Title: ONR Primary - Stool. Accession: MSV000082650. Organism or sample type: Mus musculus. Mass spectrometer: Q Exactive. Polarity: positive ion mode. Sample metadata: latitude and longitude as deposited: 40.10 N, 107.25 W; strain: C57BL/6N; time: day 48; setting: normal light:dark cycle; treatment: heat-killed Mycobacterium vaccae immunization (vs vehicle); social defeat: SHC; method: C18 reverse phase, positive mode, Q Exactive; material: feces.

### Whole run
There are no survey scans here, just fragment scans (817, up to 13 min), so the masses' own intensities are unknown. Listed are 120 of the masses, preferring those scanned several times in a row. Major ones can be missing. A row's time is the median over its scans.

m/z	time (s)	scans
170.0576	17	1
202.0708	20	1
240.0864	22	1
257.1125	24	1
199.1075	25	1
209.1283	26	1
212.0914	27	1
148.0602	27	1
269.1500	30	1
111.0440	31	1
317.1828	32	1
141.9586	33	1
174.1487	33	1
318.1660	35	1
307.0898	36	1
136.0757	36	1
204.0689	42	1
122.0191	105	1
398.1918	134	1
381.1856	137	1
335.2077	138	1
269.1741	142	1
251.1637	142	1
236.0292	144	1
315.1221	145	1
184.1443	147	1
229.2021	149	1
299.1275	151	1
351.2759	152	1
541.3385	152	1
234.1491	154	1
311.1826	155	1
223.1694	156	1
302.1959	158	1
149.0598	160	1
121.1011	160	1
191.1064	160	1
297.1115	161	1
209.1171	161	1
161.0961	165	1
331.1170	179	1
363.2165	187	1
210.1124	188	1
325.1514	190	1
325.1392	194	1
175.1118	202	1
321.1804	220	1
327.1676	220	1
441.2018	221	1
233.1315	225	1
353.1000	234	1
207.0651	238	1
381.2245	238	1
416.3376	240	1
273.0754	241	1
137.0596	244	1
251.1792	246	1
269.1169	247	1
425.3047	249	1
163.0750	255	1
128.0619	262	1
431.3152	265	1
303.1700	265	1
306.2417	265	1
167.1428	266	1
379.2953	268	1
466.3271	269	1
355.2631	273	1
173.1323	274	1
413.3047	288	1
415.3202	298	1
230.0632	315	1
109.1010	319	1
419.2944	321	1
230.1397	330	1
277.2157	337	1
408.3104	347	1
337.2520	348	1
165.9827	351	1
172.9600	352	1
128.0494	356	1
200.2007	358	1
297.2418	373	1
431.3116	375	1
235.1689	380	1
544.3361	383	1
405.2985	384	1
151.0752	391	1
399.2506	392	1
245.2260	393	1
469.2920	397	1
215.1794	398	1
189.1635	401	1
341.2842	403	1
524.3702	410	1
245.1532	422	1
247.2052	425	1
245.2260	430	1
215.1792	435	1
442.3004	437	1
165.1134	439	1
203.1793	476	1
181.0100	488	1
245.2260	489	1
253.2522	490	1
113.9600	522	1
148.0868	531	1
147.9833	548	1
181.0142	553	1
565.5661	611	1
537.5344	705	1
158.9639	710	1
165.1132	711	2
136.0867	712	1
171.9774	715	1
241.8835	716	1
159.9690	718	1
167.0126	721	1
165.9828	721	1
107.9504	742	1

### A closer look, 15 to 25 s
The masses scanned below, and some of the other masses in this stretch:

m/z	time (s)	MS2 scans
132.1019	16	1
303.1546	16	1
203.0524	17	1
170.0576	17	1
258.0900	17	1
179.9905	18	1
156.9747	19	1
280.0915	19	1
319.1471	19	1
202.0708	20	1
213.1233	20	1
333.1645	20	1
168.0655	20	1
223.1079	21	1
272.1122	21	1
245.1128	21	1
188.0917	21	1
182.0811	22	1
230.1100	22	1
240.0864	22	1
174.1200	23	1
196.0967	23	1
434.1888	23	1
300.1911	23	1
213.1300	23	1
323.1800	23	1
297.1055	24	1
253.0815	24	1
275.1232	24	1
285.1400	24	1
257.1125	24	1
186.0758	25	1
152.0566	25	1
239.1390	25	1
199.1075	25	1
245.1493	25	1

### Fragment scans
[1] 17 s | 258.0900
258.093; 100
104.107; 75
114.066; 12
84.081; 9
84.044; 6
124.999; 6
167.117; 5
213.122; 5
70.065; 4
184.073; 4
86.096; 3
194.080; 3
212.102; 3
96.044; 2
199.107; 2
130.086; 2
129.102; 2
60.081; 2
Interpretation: Fragments with one fitting formula: 114.066 C4H8N3O+, 104.107 C5H14NO+, 84.081 C5H10N+, 84.044 C4H6NO+, 70.065 C4H8N+. Formula candidates: C10H16N3O3S+ 0.41. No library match.

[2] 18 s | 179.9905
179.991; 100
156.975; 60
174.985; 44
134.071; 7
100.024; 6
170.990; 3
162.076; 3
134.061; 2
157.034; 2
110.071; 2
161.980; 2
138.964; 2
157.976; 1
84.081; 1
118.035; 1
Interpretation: Reads as inorganic or metal-containing ion. (p = 0.80)

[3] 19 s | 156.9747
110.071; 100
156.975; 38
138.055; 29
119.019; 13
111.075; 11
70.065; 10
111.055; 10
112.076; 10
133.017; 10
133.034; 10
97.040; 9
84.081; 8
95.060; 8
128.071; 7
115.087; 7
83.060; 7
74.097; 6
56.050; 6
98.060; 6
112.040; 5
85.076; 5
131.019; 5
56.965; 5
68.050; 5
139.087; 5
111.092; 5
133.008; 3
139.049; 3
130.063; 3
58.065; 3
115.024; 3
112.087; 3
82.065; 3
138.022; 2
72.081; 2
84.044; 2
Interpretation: No confident formula. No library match.

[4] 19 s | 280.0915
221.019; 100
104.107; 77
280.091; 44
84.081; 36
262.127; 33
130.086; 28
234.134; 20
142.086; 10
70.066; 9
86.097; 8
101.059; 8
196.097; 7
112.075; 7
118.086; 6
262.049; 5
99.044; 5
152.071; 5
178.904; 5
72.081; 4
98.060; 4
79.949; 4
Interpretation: [M+Na]+ of C8H20NO6P, probably Glycero-3-phosphocholine, C[N+](C)(C)CCOP(=O)([O-])OCC(O)CO. (p = 0.80). Likely class: Glycerophospholipids.
Ranked candidates for C8H20NO6P [M+Na]+:
Glycero-3-phosphocholine, C[N+](C)(C)CCOP(=O)([O-])OCC(O)CO 0.80
something else 0.20
Fragment ions:
70.066: C4H8N+
72.081: C4H10N+
84.081: C5H10N+
86.097: C5H12N+
98.060: C5H8NO+
99.044: C5H7O2+
101.059: C5H9O2+
104.107: C5H14NO+ choline
112.075: C6H10NO+
118.086: C5H12NO2+
130.086: C6H12NO2+
142.086: C7H12NO2+
152.071: C8H10NO2+
221.019: C5H11NaO6P+ from *CCOP(=O)([O-])OCC(O)CO
280.091: precursor

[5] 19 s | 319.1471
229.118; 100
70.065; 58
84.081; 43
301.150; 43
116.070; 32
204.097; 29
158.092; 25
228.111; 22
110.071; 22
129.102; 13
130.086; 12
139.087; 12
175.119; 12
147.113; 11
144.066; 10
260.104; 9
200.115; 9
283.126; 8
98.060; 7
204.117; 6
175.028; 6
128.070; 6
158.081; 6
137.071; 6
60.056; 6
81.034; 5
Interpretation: Fragments with one fitting formula: 158.092 C6H12N3O2+, 147.113 C6H15N2O2+, 137.071 C7H9N2O+, 130.086 C6H12NO2+, 128.070 C6H10NO2+, 116.070 C5H10NO2+, 110.071 C5H8N3+, 98.060 C5H8NO+, 84.081 C5H10N+, 81.034 C5H5O+, 70.065 C4H8N+. No confident formula. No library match.

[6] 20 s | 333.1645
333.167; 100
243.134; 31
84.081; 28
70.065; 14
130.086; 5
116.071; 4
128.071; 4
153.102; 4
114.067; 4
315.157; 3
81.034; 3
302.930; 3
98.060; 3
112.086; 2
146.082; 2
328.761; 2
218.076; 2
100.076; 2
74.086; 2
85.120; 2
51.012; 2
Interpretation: Ion formula probably C14H25N2O7+. This scan alone may not settle the call. (p = 0.76).
Fragment ions:
70.065: C4H8N+
81.034: C5H5O+
84.081: C5H10N+
98.060: C5H8NO+
100.076: C5H10NO+
116.071: C5H10NO2+
128.071: C6H10NO2+
130.086: C6H12NO2+
146.082: C6H12NO3+
153.102: C8H13N2O+
243.134: C11H19N2O4+ loss of C3H6O3
333.167: precursor

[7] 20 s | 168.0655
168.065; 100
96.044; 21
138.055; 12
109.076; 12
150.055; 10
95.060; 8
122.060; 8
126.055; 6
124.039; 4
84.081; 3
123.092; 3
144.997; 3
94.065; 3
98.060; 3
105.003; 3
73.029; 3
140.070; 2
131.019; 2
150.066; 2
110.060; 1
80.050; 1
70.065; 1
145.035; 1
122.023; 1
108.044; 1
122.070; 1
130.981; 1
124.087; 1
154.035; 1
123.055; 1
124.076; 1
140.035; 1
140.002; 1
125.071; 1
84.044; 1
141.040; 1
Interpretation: Ion formula probably C8H10NO3+. (p = 0.70).
Fragment ions:
70.065: C4H8N+ loss of C4H2O3
73.029: C3H5O2+ loss of C5H5NO
80.050: C5H6N+ loss of C3H4O3
84.044: C4H6NO+ loss of C4H4O2
84.081: C5H10N+ loss of C3O3
94.065: C6H8N+ loss of C2H2O3
96.044: C5H6NO+ loss of C3H4O2
98.060: C5H8NO+ loss of C3H2O2
108.044: C6H6NO+ loss of C2H4O2
110.060: C6H8NO+ loss of C2H2O2
122.023: C6H4NO2+ loss of C2H6O
122.060: C7H8NO+ loss of CH2O2
124.039: C6H6NO2+ loss of C2H4O
124.076: C7H10NO+ loss of CO2
126.055: C6H8NO2+ loss of C2H2O
138.055: C7H8NO2+ loss of CH2O
140.035: C6H6NO3+ loss of C2H4
140.070: C7H10NO2+ loss of CO
150.055: C8H8NO2+ loss of H2O
168.065: precursor

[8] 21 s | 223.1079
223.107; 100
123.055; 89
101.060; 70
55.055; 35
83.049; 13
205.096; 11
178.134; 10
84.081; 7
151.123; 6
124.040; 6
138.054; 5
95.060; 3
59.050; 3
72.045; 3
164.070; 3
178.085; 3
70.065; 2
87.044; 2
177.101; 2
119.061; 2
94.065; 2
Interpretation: Tentatively 5-(3-carbamoylpyridin-1-ium-1-yl)pentanoic acid, NC(=O)c1ccc[n+](CCCCC(=O)O)c1 (C11H15N2O3, [M]+). (p = 0.52).
Ranked candidates for C11H15N2O3 [M]+:
5-(3-carbamoylpyridin-1-ium-1-yl)pentanoic acid, NC(=O)c1ccc[n+](CCCCC(=O)O)c1 0.52
5-(4-carbamoylpyridin-1-ium-1-yl)pentanoic acid, NC(=O)c1cc[n+](CCCCC(=O)O)cc1 0.12
something else 0.36
Fragment ions:
55.055: C4H7+
83.049: C5H7O+
84.081: C5H10N+
101.060: C5H9O2+
123.055: C6H7N2O+
124.040: C6H6NO2+ loss of C5H9NO
138.054: C7H8NO2+ loss of C4H7NO
151.123: C9H15N2+ loss of C2O3
205.096: C11H13N2O2+ loss of H2O
223.107: precursor

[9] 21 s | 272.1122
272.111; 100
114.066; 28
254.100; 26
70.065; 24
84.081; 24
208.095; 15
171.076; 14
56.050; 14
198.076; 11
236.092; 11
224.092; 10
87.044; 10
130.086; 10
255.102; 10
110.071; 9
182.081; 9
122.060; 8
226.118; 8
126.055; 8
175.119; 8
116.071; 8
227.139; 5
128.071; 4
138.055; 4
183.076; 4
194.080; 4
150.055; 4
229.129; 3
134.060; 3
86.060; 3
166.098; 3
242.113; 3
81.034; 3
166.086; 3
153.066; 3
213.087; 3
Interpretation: Neutral losses: 2 H2O to 236.092, C6H10O4 to 126.055. Fragments with one fitting formula: 153.066 C7H9N2O2+, 138.055 C7H8NO2+, 130.086 C6H12NO2+, 128.071 C6H10NO2+, 126.055 C6H8NO2+, 122.060 C7H8NO+, 116.071 C5H10NO2+, 114.066 C4H8N3O+, 110.071 C5H8N3+, 87.044 C4H7O2+, 86.060 C4H8NO+, 84.081 C5H10N+, 81.034 C5H5O+, 70.065 C4H8N+, 56.050 C3H6N+. No confident formula. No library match.

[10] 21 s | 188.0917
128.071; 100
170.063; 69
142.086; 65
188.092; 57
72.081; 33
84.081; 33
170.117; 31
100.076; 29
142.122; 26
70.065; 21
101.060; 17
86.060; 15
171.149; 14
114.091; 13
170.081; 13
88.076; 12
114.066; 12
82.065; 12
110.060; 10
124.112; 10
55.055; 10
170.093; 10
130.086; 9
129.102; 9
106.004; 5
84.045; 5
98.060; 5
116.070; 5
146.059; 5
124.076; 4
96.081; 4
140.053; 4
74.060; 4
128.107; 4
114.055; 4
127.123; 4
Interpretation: Ion C8H14NO4+, likely [M+H]+ of C8H13NO4; structure open. (p = 0.87).
Fragment ions:
55.055: C4H7+
70.065: C4H8N+
72.081: C4H10N+
74.060: C3H8NO+
82.065: C5H8N+
84.045: C4H6NO+
84.081: C5H10N+
86.060: C4H8NO+
88.076: C4H10NO+
96.081: C6H10N+ loss of C2H4O4
98.060: C5H8NO+ loss of C3H6O3
100.076: C5H10NO+ loss of C3H4O3
101.060: C5H9O2+ loss of C3H5NO2
110.060: C6H8NO+ loss of C2H6O3
114.055: C5H8NO2+ loss of C3H6O2
114.091: C6H12NO+ loss of C2H2O3
116.070: C5H10NO2+ loss of C3H4O2
124.076: C7H10NO+ loss of CH2O2 + H2O
128.071: C6H10NO2+ loss of C2H4O2
130.086: C6H12NO2+ loss of C2H2O2
142.086: C7H12NO2+ loss of CH2O2
170.081: C8H12NO3+ loss of H2O
188.092: precursor

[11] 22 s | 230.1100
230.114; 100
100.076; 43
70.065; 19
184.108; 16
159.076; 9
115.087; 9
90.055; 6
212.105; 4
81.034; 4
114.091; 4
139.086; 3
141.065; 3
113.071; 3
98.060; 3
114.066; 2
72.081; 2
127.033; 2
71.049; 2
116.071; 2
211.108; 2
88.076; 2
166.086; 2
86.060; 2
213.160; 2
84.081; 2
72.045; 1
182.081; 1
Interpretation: Fragments with one fitting formula: 115.087 C5H11N2O+, 100.076 C5H10NO+, 90.055 C3H8NO2+, 70.065 C4H8N+. No confident formula. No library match.

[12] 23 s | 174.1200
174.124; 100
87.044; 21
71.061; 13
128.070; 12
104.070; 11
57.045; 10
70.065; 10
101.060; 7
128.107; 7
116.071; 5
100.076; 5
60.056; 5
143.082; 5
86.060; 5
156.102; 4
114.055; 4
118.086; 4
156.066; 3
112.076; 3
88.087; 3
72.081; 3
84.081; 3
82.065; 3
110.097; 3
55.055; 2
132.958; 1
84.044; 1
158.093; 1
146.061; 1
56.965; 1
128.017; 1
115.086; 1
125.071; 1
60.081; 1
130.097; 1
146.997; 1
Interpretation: No confident formula. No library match.

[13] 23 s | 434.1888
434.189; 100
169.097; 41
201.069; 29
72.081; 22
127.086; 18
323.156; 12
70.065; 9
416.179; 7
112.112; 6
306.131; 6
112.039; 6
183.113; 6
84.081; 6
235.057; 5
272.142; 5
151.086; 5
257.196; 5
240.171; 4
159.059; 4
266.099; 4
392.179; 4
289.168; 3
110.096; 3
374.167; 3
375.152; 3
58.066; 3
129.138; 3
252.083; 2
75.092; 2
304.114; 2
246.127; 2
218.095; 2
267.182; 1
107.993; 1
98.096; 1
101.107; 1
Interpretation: Ion C17H32N5O4S2+, likely [M+H]+ of C17H31N5O4S2; structure open. (p = 0.87).
Fragment ions:
58.066: C3H8N+
70.065: C4H8N+
72.081: C4H10N+
75.092: C3H11N2+
84.081: C5H10N+
110.096: C7H12N+
112.039: C5H6NO2+
112.112: C7H14N+
127.086: C6H11N2O+
129.138: C7H17N2+
151.086: C8H11N2O+
159.059: C6H11N2OS+
169.097: C8H13N2O2+
183.113: C9H15N2O2+
240.171: C12H22N3O2+
246.127: C10H20N3O2S+
266.099: C9H20N3O2S2+
272.142: C12H22N3O2S+
289.168: C12H25N4O2S+
304.114: C12H22N3O2S2+
306.131: C12H24N3O2S2+
323.156: C12H27N4O2S2+
374.167: C15H28N5O2S2+ loss of C2H4O2
375.152: C15H27N4O3S2+ loss of C2H5NO
392.179: C15H30N5O3S2+ loss of C2H2O
416.179: C17H30N5O3S2+ loss of H2O
434.189: precursor

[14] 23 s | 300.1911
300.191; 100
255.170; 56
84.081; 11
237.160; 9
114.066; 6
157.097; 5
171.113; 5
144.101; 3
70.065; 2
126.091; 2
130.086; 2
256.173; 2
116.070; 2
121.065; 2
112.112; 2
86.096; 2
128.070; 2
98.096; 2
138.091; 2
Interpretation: Ion formula probably C14H26N3O4+. This scan alone may not settle the call. (p = 0.70).
Fragment ions:
70.065: C4H8N+
84.081: C5H10N+
114.066: C4H8N3O+
126.091: C7H12NO+
144.101: C7H14NO2+
157.097: C7H13N2O2+
171.113: C8H15N2O2+
237.160: C13H21N2O2+ loss of CH5NO2
255.170: C13H23N2O3+ loss of CH3NO
300.191: precursor

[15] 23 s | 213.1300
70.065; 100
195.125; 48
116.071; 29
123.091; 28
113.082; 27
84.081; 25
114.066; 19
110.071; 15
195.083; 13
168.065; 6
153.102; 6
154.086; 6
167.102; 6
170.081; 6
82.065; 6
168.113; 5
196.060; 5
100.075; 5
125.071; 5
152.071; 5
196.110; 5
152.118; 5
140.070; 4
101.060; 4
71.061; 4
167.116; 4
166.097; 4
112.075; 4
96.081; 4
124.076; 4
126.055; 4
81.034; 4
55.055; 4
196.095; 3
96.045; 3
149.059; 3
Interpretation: No confident formula. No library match.

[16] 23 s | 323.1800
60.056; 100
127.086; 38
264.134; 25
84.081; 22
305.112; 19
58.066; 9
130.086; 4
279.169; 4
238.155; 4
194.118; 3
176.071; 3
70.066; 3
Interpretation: Fragments with one fitting formula: 127.086 C6H11N2O+, 84.081 C5H10N+, 58.066 C3H8N+. No confident formula. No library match.

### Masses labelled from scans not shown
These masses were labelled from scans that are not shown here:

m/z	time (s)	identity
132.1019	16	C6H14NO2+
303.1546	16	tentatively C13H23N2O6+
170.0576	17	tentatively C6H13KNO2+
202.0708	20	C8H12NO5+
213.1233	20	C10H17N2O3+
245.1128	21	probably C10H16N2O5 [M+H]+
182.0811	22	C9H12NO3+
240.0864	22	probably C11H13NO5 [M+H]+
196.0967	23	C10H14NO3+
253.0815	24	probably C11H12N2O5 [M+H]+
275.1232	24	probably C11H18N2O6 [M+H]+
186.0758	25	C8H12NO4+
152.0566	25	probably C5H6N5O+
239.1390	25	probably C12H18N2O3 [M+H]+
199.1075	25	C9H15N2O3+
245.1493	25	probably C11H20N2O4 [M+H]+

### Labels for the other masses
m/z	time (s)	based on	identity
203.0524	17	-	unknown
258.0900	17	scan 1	unknown
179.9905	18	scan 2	probably an inorganic or metal-containing ion
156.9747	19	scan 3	unknown
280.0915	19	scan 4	likely Glycero-3-phosphocholine, C8H20NO6P [M+Na]+
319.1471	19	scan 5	unknown
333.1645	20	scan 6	tentatively C14H25N2O7+
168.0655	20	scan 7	tentatively C8H10NO3+
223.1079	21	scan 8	tentatively 5-(3-carbamoylpyridin-1-ium-1-yl)pentanoic acid, C11H15N2O3 [M]+
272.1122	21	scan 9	unknown
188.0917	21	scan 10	probably C8H13NO4 [M+H]+
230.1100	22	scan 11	unknown
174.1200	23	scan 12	unknown
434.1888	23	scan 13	probably C17H31N5O4S2 [M+H]+
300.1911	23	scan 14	tentatively C14H26N3O4+
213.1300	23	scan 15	unknown
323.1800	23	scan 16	unknown
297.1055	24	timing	probably [M+Na]+ of the molecule that gives 275.1232 (C11H18N2O6)
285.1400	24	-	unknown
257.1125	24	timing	probably [M+NH4]+ of the molecule that gives 240.0864 (C11H13NO5)

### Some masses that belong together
- At 22 s, 2 masses probably come from one molecule, C11H13NO5: 240.0864 [M+H]+ and 257.1125 [M+NH4]+.
- At 24 s, 2 masses probably come from one molecule, C11H18N2O6: 275.1232 [M+H]+ and 297.1055 [M+Na]+.